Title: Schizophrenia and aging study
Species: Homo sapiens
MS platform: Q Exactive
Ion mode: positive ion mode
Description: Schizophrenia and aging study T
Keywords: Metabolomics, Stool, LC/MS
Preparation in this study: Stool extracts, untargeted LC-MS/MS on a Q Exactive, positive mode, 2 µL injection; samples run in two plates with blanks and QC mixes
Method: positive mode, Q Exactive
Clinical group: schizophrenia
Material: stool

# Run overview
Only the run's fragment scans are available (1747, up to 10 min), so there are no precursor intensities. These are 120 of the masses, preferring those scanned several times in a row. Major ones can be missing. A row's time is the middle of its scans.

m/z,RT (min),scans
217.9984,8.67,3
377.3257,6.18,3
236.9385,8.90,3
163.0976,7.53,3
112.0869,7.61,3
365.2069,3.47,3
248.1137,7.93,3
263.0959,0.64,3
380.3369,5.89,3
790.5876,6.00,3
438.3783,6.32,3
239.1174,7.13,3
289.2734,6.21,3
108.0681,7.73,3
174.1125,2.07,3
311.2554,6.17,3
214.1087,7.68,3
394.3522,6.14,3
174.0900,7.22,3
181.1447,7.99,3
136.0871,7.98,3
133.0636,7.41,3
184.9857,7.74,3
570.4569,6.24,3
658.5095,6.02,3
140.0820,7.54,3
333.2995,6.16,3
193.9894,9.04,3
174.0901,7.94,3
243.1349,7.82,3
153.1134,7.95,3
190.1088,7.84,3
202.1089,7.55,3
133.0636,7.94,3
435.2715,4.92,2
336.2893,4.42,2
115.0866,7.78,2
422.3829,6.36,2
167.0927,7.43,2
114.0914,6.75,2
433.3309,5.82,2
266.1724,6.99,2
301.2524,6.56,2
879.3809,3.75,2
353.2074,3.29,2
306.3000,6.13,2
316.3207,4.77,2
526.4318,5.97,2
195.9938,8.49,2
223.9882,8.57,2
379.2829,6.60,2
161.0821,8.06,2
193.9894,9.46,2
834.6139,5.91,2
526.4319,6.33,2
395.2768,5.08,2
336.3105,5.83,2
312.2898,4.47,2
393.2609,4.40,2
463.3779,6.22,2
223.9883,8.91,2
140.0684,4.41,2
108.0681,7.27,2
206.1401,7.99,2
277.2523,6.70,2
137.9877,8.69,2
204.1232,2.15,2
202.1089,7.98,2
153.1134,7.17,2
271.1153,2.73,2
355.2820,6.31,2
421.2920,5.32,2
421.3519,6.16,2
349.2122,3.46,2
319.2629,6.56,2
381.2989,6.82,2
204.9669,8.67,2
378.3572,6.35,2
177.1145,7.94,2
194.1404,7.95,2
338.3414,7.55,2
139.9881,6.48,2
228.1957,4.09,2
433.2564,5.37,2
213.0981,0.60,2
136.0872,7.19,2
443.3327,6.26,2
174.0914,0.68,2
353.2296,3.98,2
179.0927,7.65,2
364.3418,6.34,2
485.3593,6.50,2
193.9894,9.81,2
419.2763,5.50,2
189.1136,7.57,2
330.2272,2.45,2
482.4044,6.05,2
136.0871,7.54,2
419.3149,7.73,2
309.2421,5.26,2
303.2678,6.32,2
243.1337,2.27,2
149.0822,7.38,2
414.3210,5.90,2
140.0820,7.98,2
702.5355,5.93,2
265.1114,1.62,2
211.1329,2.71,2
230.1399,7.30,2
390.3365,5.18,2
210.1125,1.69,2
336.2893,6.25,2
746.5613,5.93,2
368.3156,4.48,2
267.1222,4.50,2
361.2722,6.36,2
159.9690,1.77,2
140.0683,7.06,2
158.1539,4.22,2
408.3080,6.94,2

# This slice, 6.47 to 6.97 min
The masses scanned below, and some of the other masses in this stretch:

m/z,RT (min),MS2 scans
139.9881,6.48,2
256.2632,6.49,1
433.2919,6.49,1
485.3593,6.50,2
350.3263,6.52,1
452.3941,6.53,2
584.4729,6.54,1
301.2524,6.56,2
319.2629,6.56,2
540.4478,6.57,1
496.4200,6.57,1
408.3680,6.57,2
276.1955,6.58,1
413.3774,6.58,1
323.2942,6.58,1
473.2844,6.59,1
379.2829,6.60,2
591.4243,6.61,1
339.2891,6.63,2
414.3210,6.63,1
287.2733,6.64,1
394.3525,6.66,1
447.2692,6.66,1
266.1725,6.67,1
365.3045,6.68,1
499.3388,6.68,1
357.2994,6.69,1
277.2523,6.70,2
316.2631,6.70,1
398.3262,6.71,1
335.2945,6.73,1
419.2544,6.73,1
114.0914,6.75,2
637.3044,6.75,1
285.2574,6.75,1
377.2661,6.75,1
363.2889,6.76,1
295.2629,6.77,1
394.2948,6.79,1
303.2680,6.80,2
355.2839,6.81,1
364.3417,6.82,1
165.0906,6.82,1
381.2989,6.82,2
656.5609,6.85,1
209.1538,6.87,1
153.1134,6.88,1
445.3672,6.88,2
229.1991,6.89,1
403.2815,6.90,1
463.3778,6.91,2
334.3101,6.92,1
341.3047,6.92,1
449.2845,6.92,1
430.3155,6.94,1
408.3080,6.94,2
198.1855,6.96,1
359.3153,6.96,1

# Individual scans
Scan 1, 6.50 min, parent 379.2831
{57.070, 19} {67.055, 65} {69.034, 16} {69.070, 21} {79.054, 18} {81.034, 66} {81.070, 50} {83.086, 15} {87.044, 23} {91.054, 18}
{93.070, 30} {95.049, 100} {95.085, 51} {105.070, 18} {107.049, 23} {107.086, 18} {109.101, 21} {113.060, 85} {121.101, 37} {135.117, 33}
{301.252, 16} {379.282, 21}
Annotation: Tentative composition C23H39O4+.
Structure candidates for C23H38O4 [M+H]+, most likely first:
- Persenone A, CCCCCC=CCC=CCCCCCC=CC(=O)CC(O)COC(C)=O, p=20%
- something else, p=80%
Peak formulas, by exact mass:
- 379.282 precursor
- 301.252 C21H33O+
- 135.117 C10H15+
- 121.101 C9H13+
- 113.060 C6H9O2+
- 109.101 C8H13+
- 107.086 C8H11+
- 107.049 C7H7O+
- 105.070 C8H9+
- 95.085 C7H11+
- 95.049 C6H7O+
- 93.070 C7H9+
- 91.054 C7H7+
- 87.044 C4H7O2+
- 83.086 C6H11+
- 81.070 C6H9+
- 81.034 C5H5O+
- 79.054 C6H7+
- 69.070 C5H9+
- 69.034 C4H5O+
- 67.055 C5H7+
- 57.070 C4H9+

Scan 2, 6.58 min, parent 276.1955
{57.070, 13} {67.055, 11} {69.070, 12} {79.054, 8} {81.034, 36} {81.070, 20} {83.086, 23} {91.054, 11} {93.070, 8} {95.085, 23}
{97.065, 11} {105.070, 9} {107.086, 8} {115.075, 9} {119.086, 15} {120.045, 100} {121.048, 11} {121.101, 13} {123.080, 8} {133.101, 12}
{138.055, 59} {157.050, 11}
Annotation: [M+H]+ of C17H25NO2; best candidate, uncertain: Menthyl anthranilate, CC1CCC(C(C)C)C(OC(=O)c2ccccc2N)C1.
Structure candidates for C17H25NO2 [M+H]+, most likely first:
- Menthyl anthranilate, CC1CCC(C(C)C)C(OC(=O)c2ccccc2N)C1, p=67%
- Citronellyl anthranilate, CC(C)=CCCC(C)CCOC(=O)c1ccccc1N, p=12%
- something else, p=21%
Peak formulas, by exact mass:
- 138.055 C7H8NO2+
- 133.101 C10H13+
- 123.080 C8H11O+
- 121.101 C9H13+
- 120.045 C7H6NO+
- 119.086 C9H11+
- 115.075 C6H11O2+
- 107.086 C8H11+
- 105.070 C8H9+
- 97.065 C6H9O+
- 95.085 C7H11+
- 93.070 C7H9+
- 91.054 C7H7+
- 83.086 C6H11+
- 81.070 C6H9+
- 81.034 C5H5O+
- 79.054 C6H7+
- 69.070 C5H9+
- 67.055 C5H7+
- 57.070 C4H9+

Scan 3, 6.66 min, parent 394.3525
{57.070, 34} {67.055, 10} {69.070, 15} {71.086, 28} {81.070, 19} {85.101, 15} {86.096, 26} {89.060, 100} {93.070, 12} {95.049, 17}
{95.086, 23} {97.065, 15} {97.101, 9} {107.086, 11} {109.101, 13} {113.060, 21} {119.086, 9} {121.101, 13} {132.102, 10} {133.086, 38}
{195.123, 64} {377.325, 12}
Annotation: Tentative composition C21H48NO5+.
Peak formulas, by exact mass:
- 377.325 C21H45O5+
- 195.123 C8H19O5+
- 121.101 C9H13+
- 119.086 C9H11+
- 113.060 C6H9O2+
- 109.101 C8H13+
- 107.086 C8H11+
- 97.101 C7H13+
- 97.065 C6H9O+
- 95.086 C7H11+
- 95.049 C6H7O+
- 93.070 C7H9+
- 85.101 C6H13+
- 81.070 C6H9+
- 71.086 C5H11+
- 69.070 C5H9+
- 67.055 C5H7+
- 57.070 C4H9+

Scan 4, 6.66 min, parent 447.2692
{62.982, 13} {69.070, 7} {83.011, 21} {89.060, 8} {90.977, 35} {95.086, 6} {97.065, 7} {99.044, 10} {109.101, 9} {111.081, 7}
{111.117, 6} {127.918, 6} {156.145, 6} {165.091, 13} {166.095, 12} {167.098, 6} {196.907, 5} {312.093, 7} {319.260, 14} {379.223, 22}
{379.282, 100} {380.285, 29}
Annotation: Low-mass fragments fit 165.091 C10H13O2+, 111.117 C8H15+, 111.081 C7H11O+, 109.101 C8H13+, 99.044 C5H7O2+, 97.065 C6H9O+, 95.086 C7H11+, 89.060 C4H9O2+, 69.070 C5H9+.

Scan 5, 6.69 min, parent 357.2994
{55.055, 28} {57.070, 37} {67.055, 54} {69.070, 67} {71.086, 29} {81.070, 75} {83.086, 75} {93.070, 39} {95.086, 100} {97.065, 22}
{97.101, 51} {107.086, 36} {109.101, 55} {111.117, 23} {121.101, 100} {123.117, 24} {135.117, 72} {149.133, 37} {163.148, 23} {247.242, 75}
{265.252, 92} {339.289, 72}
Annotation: Lipid MG 18:1 (C21H40O4, [M+H]+); chains and positions are not fixed.
Peak formulas, by exact mass:
- 339.289 C21H39O3+
- 265.252 C18H33O+
- 247.242 C18H31+
- 163.148 C12H19+
- 149.133 C11H17+
- 135.117 C10H15+
- 123.117 C9H15+
- 121.101 C9H13+
- 111.117 C8H15+
- 109.101 C8H13+
- 107.086 C8H11+
- 97.101 C7H13+
- 97.065 C6H9O+
- 95.086 C7H11+
- 93.070 C7H9+
- 83.086 C6H11+
- 81.070 C6H9+
- 71.086 C5H11+
- 69.070 C5H9+
- 67.055 C5H7+
- 57.070 C4H9+
- 55.055 C4H7+

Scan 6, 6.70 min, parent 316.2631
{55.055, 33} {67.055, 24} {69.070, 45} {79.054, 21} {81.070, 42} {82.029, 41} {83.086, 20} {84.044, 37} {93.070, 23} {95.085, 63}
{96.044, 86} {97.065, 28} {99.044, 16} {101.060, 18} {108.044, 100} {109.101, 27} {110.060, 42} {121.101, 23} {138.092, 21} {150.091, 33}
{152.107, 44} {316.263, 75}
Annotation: Tentative composition C21H34NO+.
Peak formulas, by exact mass:
- 316.263 precursor
- 152.107 C9H14NO+
- 150.091 C9H12NO+
- 138.092 C8H12NO+
- 121.101 C9H13+
- 110.060 C6H8NO+
- 109.101 C8H13+
- 108.044 C6H6NO+
- 97.065 C6H9O+
- 96.044 C5H6NO+
- 95.085 C7H11+
- 93.070 C7H9+
- 84.044 C4H6NO+
- 83.086 C6H11+
- 82.029 C4H4NO+
- 81.070 C6H9+
- 79.054 C6H7+
- 69.070 C5H9+
- 67.055 C5H7+
- 55.055 C4H7+

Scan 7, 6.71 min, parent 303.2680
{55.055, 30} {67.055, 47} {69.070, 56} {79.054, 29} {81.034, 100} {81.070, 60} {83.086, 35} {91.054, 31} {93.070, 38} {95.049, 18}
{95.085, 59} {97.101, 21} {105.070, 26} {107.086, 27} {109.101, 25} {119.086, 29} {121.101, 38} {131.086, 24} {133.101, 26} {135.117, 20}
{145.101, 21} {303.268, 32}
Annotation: The ion is C21H35O+.
Peak formulas, by exact mass:
- 303.268 precursor
- 145.101 C11H13+
- 135.117 C10H15+
- 133.101 C10H13+
- 131.086 C10H11+
- 121.101 C9H13+
- 119.086 C9H11+
- 109.101 C8H13+
- 107.086 C8H11+
- 105.070 C8H9+
- 97.101 C7H13+
- 95.085 C7H11+
- 95.049 C6H7O+
- 93.070 C7H9+
- 91.054 C7H7+
- 83.086 C6H11+
- 81.070 C6H9+
- 81.034 C5H5O+
- 79.054 C6H7+
- 69.070 C5H9+
- 67.055 C5H7+
- 55.055 C4H7+

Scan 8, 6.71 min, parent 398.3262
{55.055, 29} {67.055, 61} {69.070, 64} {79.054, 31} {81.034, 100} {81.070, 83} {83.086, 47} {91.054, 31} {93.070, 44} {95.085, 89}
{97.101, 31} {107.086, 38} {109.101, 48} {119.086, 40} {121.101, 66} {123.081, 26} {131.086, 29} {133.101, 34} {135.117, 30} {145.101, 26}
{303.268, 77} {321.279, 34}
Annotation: Ion C23H44NO4+, likely [M+NH4]+ of C23H40O4; structure open.
Structure candidates for C23H40O4 [M+NH4]+, most likely first:
- Persin, CCCCCC=CCC=CCCCCCCCC(=O)CC(O)COC(C)=O, p=20%
- something else, p=80%
Peak formulas, by exact mass:
- 321.279 C21H37O2+
- 303.268 C21H35O+
- 145.101 C11H13+
- 135.117 C10H15+
- 133.101 C10H13+
- 131.086 C10H11+
- 123.081 C8H11O+
- 121.101 C9H13+
- 119.086 C9H11+
- 109.101 C8H13+
- 107.086 C8H11+
- 97.101 C7H13+
- 95.085 C7H11+
- 93.070 C7H9+
- 91.054 C7H7+
- 83.086 C6H11+
- 81.070 C6H9+
- 81.034 C5H5O+
- 79.054 C6H7+
- 69.070 C5H9+
- 67.055 C5H7+
- 55.055 C4H7+

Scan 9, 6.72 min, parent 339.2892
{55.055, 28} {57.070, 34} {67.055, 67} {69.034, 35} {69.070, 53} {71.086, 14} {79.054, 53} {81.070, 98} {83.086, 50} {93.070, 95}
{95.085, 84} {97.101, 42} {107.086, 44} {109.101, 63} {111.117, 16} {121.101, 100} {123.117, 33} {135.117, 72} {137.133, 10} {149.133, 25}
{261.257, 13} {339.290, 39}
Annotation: Elutes with scan 5, and the two masses fit one molecule, C21H40O4, as [M+H]+ there and [M+H-H2O]+ here. So this ion is probably C21H39O3+.
Peak formulas, by exact mass:
- 339.290 precursor
- 261.257 C19H33+
- 149.133 C11H17+
- 137.133 C10H17+
- 135.117 C10H15+
- 123.117 C9H15+
- 121.101 C9H13+
- 111.117 C8H15+
- 109.101 C8H13+
- 107.086 C8H11+
- 97.101 C7H13+
- 95.085 C7H11+
- 93.070 C7H9+
- 83.086 C6H11+
- 81.070 C6H9+
- 79.054 C6H7+
- 71.086 C5H11+
- 69.070 C5H9+
- 69.034 C4H5O+
- 67.055 C5H7+
- 57.070 C4H9+
- 55.055 C4H7+

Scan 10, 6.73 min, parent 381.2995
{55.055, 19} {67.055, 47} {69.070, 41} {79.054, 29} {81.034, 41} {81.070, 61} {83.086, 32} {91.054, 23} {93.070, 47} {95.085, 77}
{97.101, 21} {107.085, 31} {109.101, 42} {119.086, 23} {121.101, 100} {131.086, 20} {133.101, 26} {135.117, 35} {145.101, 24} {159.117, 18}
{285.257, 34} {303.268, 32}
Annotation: The ion is C23H41O4+.
Peak formulas, by exact mass:
- 303.268 C21H35O+
- 285.257 C21H33+
- 159.117 C12H15+
- 145.101 C11H13+
- 135.117 C10H15+
- 133.101 C10H13+
- 131.086 C10H11+
- 121.101 C9H13+
- 119.086 C9H11+
- 109.101 C8H13+
- 107.085 C8H11+
- 97.101 C7H13+
- 95.085 C7H11+
- 93.070 C7H9+
- 91.054 C7H7+
- 83.086 C6H11+
- 81.070 C6H9+
- 81.034 C5H5O+
- 79.054 C6H7+
- 69.070 C5H9+
- 67.055 C5H7+
- 55.055 C4H7+

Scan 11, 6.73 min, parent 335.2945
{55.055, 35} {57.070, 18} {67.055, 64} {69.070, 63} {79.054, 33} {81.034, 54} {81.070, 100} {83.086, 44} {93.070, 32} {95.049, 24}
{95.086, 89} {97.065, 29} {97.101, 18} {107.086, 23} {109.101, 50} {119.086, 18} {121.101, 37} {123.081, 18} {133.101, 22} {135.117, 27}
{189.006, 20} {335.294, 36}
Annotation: The ion is C22H39O2+.
Peak formulas, by exact mass:
- 335.294 precursor
- 135.117 C10H15+
- 133.101 C10H13+
- 123.081 C8H11O+
- 121.101 C9H13+
- 119.086 C9H11+
- 109.101 C8H13+
- 107.086 C8H11+
- 97.101 C7H13+
- 97.065 C6H9O+
- 95.086 C7H11+
- 95.049 C6H7O+
- 93.070 C7H9+
- 83.086 C6H11+
- 81.070 C6H9+
- 81.034 C5H5O+
- 79.054 C6H7+
- 69.070 C5H9+
- 67.055 C5H7+
- 57.070 C4H9+
- 55.055 C4H7+

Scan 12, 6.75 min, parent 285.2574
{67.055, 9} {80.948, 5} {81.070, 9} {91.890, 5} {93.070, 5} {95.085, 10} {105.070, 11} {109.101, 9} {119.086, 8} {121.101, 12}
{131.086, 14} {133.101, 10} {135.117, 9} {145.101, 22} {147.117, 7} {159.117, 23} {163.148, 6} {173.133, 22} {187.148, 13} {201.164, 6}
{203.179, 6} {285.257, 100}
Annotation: The ion is C21H33+.
Peak formulas, by exact mass:
- 285.257 precursor
- 203.179 C15H23+
- 201.164 C15H21+
- 187.148 C14H19+
- 173.133 C13H17+
- 163.148 C12H19+
- 159.117 C12H15+
- 147.117 C11H15+
- 145.101 C11H13+
- 135.117 C10H15+
- 133.101 C10H13+
- 131.086 C10H11+
- 121.101 C9H13+
- 119.086 C9H11+
- 109.101 C8H13+
- 105.070 C8H9+
- 95.085 C7H11+
- 93.070 C7H9+
- 81.070 C6H9+
- 67.055 C5H7+

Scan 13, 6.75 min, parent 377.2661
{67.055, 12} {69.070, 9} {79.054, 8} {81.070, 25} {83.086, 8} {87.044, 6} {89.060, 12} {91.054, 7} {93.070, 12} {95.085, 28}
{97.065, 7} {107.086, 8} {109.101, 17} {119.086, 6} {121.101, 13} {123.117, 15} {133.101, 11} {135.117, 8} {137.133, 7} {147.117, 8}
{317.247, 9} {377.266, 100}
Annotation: A weak lead: MG 18:2, C21H38O4, [M+Na]+.
Peak formulas, by exact mass:
- 377.266 precursor
- 317.247 C21H33O2+
- 147.117 C11H15+
- 137.133 C10H17+
- 135.117 C10H15+
- 133.101 C10H13+
- 123.117 C9H15+
- 121.101 C9H13+
- 119.086 C9H11+
- 109.101 C8H13+
- 107.086 C8H11+
- 97.065 C6H9O+
- 95.085 C7H11+
- 93.070 C7H9+
- 91.054 C7H7+
- 87.044 C4H7O2+
- 83.086 C6H11+
- 81.070 C6H9+
- 79.054 C6H7+
- 69.070 C5H9+
- 67.055 C5H7+

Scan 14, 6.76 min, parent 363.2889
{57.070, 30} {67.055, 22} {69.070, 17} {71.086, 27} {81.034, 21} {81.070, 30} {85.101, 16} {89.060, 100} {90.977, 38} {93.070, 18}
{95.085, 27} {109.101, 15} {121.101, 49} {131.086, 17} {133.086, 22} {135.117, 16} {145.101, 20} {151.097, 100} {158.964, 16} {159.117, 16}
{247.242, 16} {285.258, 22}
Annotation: The ion is C23H39O3+. This ion alone may not settle the call.
Peak formulas, by exact mass:
- 285.258 C21H33+
- 247.242 C18H31+
- 159.117 C12H15+
- 145.101 C11H13+
- 135.117 C10H15+
- 131.086 C10H11+
- 121.101 C9H13+
- 109.101 C8H13+
- 95.085 C7H11+
- 93.070 C7H9+
- 85.101 C6H13+
- 81.070 C6H9+
- 81.034 C5H5O+
- 71.086 C5H11+
- 69.070 C5H9+
- 67.055 C5H7+
- 57.070 C4H9+

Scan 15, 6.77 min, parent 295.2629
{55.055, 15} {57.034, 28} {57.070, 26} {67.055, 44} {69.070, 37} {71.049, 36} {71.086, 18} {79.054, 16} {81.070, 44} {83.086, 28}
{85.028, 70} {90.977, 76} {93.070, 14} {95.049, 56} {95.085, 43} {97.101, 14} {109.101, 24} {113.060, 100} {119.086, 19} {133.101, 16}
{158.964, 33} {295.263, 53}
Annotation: The ion is C19H35O2+.
Peak formulas, by exact mass:
- 295.263 precursor
- 133.101 C10H13+
- 119.086 C9H11+
- 113.060 C6H9O2+
- 109.101 C8H13+
- 97.101 C7H13+
- 95.085 C7H11+
- 95.049 C6H7O+
- 93.070 C7H9+
- 85.028 C4H5O2+
- 83.086 C6H11+
- 81.070 C6H9+
- 79.054 C6H7+
- 71.086 C5H11+
- 71.049 C4H7O+
- 69.070 C5H9+
- 67.055 C5H7+
- 57.070 C4H9+
- 57.034 C3H5O+
- 55.055 C4H7+

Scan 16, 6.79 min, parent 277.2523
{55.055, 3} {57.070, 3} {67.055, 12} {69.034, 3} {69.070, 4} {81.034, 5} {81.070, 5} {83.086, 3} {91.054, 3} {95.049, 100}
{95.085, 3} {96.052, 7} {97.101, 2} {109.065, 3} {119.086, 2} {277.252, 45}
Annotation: The ion is C19H33O+.
Structure candidates, most likely first:
- 1-(furan-2-yl)pentadecan-1-ol, CCCCCCCCCCCCCCC(O)c1ccco1 as [M+H-H2O]+, p=8%
- 2-[(E)-pentadec-1-enyl]furan, CCCCCCCCCCCCCC=Cc1ccco1 as [M+H]+, p=6%
- something else, p=86%
Peak formulas, by exact mass:
- 277.252 precursor
- 95.049 C6H7O+
- 81.070 C6H9+
- 81.034 C5H5O+
- 67.055 C5H7+

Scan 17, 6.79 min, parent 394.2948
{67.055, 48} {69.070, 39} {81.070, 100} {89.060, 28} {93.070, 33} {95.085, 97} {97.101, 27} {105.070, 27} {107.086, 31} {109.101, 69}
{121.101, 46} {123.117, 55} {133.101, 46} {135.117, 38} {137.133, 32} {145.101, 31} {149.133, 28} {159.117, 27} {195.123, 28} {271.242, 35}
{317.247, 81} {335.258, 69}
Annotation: Ion C23H40NO4+, likely [M+NH4]+ of C23H36O4; structure open.
Peak formulas, by exact mass:
- 335.258 C21H35O3+
- 317.247 C21H33O2+
- 271.242 C20H31+
- 159.117 C12H15+
- 149.133 C11H17+
- 145.101 C11H13+
- 137.133 C10H17+
- 135.117 C10H15+
- 133.101 C10H13+
- 123.117 C9H15+
- 121.101 C9H13+
- 109.101 C8H13+
- 107.086 C8H11+
- 105.070 C8H9+
- 97.101 C7H13+
- 95.085 C7H11+
- 93.070 C7H9+
- 81.070 C6H9+
- 69.070 C5H9+
- 67.055 C5H7+

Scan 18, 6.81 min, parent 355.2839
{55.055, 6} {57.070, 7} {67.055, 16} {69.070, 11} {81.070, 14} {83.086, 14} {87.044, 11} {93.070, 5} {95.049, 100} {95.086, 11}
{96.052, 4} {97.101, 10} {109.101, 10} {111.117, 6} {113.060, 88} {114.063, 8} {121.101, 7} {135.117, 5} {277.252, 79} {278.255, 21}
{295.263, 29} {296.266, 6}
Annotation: Comes out with scan 13, and the two masses fit one molecule, C21H38O4, as [M+Na]+ there and [M+H]+ here. That would make the ion C21H39O4+.
Structure candidates for C21H38O4 [M+H]+, most likely first:
- Persenone B, CCCCCCCCCCCCCC=CC(=O)CC(O)COC(C)=O, p=38%
- [(2R,3R,4R)-2-methyl-5-oxo-4-tetradecyloxolan-3-yl] acetate, CCCCCCCCCCCCCCC1C(=O)OC(C)C1OC(C)=O, p=4%
- 7-(2-hydroxytetradecyl)-2,6-dioxabicyclo[3.3.1]nonan-3-one, CCCCCCCCCCCCC(O)CC1CC2CC(CC(=O)O2)O1, p=3%
- something else, p=55%
Peak formulas, by exact mass:
- 295.263 C19H35O2+
- 277.252 C19H33O+
- 135.117 C10H15+
- 121.101 C9H13+
- 113.060 C6H9O2+
- 111.117 C8H15+
- 109.101 C8H13+
- 97.101 C7H13+
- 95.086 C7H11+
- 95.049 C6H7O+
- 93.070 C7H9+
- 87.044 C4H7O2+
- 83.086 C6H11+
- 81.070 C6H9+
- 69.070 C5H9+
- 67.055 C5H7+
- 57.070 C4H9+
- 55.055 C4H7+

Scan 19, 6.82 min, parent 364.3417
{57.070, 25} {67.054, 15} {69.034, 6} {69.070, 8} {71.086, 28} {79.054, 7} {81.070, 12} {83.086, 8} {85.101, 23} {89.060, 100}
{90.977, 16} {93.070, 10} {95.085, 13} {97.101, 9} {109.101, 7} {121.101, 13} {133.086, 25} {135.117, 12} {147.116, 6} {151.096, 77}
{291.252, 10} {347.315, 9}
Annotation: Tentatively 2-[2-(2-tetradecoxyethoxy)ethoxy]ethanol, CCCCCCCCCCCCCCOCCOCCOCCO or a related isomer (C20H42O4, [M+NH4]+). Likely class: Organooxygen compounds.
Peak formulas, by exact mass:
- 347.315 C20H43O4+
- 151.096 C6H15O4+
- 147.116 C11H15+
- 135.117 C10H15+
- 121.101 C9H13+
- 109.101 C8H13+
- 97.101 C7H13+
- 95.085 C7H11+
- 93.070 C7H9+
- 85.101 C6H13+
- 83.086 C6H11+
- 81.070 C6H9+
- 79.054 C6H7+
- 71.086 C5H11+
- 69.070 C5H9+
- 69.034 C4H5O+
- 67.054 C5H7+
- 57.070 C4H9+

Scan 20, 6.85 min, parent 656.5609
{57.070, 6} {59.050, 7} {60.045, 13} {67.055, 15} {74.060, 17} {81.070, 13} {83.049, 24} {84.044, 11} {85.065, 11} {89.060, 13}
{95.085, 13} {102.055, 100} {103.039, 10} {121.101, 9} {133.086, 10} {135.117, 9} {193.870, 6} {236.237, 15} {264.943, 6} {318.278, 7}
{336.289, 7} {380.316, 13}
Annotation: Tentative composition C42H74NO4+.
Peak formulas, by exact mass:
- 380.316 C23H42NO3+
- 336.289 C21H38NO2+
- 236.237 C16H30N+
- 135.117 C10H15+
- 121.101 C9H13+
- 103.039 C4H7O3+
- 102.055 C4H8NO2+
- 95.085 C7H11+
- 85.065 C5H9O+
- 84.044 C4H6NO+
- 83.049 C5H7O+
- 81.070 C6H9+
- 74.060 C3H8NO+
- 67.055 C5H7+
- 60.045 C2H6NO+
- 59.050 C3H7O+
- 57.070 C4H9+

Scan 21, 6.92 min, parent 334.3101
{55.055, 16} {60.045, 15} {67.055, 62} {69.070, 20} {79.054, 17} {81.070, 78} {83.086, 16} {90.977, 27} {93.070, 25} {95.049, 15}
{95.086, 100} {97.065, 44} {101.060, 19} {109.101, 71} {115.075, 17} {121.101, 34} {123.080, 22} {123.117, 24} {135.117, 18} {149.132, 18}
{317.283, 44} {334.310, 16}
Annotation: The ion is C22H40NO+.
Peak formulas, by exact mass:
- 334.310 precursor
- 317.283 C22H37O+
- 149.132 C11H17+
- 135.117 C10H15+
- 123.117 C9H15+
- 123.080 C8H11O+
- 121.101 C9H13+
- 109.101 C8H13+
- 97.065 C6H9O+
- 95.086 C7H11+
- 95.049 C6H7O+
- 93.070 C7H9+
- 83.086 C6H11+
- 81.070 C6H9+
- 79.054 C6H7+
- 69.070 C5H9+
- 67.055 C5H7+
- 60.045 C2H6NO+
- 55.055 C4H7+

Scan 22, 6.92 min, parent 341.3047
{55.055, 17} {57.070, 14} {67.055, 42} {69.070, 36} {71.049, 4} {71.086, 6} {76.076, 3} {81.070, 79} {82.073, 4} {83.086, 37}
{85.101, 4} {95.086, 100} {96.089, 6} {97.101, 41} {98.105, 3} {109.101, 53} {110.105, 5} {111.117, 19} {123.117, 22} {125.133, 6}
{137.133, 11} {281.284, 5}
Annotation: The ion is C21H41O3+.
Peak formulas, by exact mass:
- 281.284 C19H37O+
- 137.133 C10H17+
- 125.133 C9H17+
- 123.117 C9H15+
- 111.117 C8H15+
- 109.101 C8H13+
- 97.101 C7H13+
- 95.086 C7H11+
- 85.101 C6H13+
- 83.086 C6H11+
- 81.070 C6H9+
- 71.086 C5H11+
- 71.049 C4H7O+
- 69.070 C5H9+
- 67.055 C5H7+
- 57.070 C4H9+
- 55.055 C4H7+

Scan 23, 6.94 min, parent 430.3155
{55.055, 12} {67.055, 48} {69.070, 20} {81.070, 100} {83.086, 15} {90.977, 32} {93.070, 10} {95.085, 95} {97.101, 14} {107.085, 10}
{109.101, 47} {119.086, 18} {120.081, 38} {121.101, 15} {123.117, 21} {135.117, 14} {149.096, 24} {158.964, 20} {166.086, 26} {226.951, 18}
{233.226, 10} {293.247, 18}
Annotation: Tentative composition C23H44NO6+.
Peak formulas, by exact mass:
- 293.247 C19H33O2+
- 233.226 C17H29+
- 166.086 C9H12NO2+
- 149.096 C10H13O+
- 135.117 C10H15+
- 123.117 C9H15+
- 121.101 C9H13+
- 119.086 C9H11+
- 109.101 C8H13+
- 107.085 C8H11+
- 97.101 C7H13+
- 95.085 C7H11+
- 93.070 C7H9+
- 83.086 C6H11+
- 81.070 C6H9+
- 69.070 C5H9+
- 67.055 C5H7+
- 55.055 C4H7+

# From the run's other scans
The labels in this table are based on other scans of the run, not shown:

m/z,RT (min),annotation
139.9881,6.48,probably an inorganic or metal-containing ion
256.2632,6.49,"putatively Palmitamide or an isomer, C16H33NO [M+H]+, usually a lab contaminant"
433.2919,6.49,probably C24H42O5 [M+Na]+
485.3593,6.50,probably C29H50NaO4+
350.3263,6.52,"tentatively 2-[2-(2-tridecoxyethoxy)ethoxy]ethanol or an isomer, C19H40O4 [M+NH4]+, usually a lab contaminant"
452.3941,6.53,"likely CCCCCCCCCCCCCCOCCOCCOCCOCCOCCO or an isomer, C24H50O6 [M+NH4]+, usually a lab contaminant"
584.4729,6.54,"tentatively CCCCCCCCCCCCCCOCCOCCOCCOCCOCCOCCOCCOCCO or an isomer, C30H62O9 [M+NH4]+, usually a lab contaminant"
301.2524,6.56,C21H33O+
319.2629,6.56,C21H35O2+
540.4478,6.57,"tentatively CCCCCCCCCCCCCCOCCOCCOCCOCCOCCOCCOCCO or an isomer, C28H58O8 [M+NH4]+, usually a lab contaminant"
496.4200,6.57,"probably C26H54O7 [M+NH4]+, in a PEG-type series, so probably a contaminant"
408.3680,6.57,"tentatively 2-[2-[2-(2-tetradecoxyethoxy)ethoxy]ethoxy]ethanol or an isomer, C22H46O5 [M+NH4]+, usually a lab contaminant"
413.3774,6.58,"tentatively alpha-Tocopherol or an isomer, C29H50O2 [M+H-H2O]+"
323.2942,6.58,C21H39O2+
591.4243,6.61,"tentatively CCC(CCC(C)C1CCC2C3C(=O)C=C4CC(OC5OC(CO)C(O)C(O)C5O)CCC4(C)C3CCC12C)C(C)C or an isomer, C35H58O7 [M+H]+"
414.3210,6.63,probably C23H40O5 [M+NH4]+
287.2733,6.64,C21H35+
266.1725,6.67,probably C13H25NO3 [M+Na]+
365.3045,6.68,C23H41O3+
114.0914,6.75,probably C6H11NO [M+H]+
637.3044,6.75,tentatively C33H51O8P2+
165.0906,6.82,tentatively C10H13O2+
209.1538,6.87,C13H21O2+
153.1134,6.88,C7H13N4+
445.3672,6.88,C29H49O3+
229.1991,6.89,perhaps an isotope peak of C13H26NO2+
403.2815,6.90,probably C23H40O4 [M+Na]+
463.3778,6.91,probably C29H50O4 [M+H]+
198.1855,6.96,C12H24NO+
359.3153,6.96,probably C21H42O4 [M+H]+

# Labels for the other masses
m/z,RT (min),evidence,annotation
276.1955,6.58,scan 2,"tentatively Menthyl anthranilate, C17H25NO2 [M+H]+"
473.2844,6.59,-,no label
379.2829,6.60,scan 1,tentatively C23H39O4+
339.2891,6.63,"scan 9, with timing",probably [M+H-H2O]+ of the molecule that gives 357.2994 (MG 18:1)
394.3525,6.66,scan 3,"tentatively C21H48NO5+, in a PEG-type series, so probably a contaminant"
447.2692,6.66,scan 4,no label
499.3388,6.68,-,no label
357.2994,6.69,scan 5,"MG 18:1, C21H40O4 [M+H]+"
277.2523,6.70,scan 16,C19H33O+
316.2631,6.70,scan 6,tentatively C21H34NO+
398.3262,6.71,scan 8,probably C23H40O4 [M+NH4]+
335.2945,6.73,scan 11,C22H39O2+
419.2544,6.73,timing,probably [M+K]+ of the molecule that gives 398.3262 (C23H40O4)
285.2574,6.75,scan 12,C21H33+
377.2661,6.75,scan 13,"tentatively MG 18:2, C21H38O4 [M+Na]+"
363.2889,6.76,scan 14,probably C23H39O3+
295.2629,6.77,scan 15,C19H35O2+
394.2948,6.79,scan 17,probably C23H36O4 [M+NH4]+
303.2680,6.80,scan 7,C21H35O+
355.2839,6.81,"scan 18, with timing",probably [M+H]+ of the molecule that gives 377.2661 (tentatively MG 18:2)
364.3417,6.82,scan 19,"tentatively 2-[2-(2-tetradecoxyethoxy)ethoxy]ethanol or an isomer, C20H42O4 [M+NH4]+, usually a lab contaminant"
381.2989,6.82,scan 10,C23H41O4+
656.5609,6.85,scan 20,tentatively C42H74NO4+
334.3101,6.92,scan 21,C22H40NO+
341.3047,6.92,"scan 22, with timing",probably [M+H-H2O]+ of the molecule that gives 359.3153 (C21H42O4)
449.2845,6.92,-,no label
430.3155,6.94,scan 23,tentatively C23H44NO6+
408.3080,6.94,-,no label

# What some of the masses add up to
- At 6.69 min, 2 masses probably come from one molecule, MG 18:1 (C21H40O4): 357.2994 [M+H]+ and 339.2891 [M+H-H2O]+.
- At 6.71 min, 2 masses probably come from one molecule, C23H40O4: 398.3262 [M+NH4]+ and 419.2544 [M+K]+.
- At 6.75 min, 2 masses probably come from one molecule, tentatively MG 18:2 (C21H38O4): 377.2661 [M+Na]+ and 355.2839 [M+H]+.
- At 6.96 min, 2 masses probably come from one molecule, C21H42O4: 359.3153 [M+H]+ and 341.3047 [M+H-H2O]+.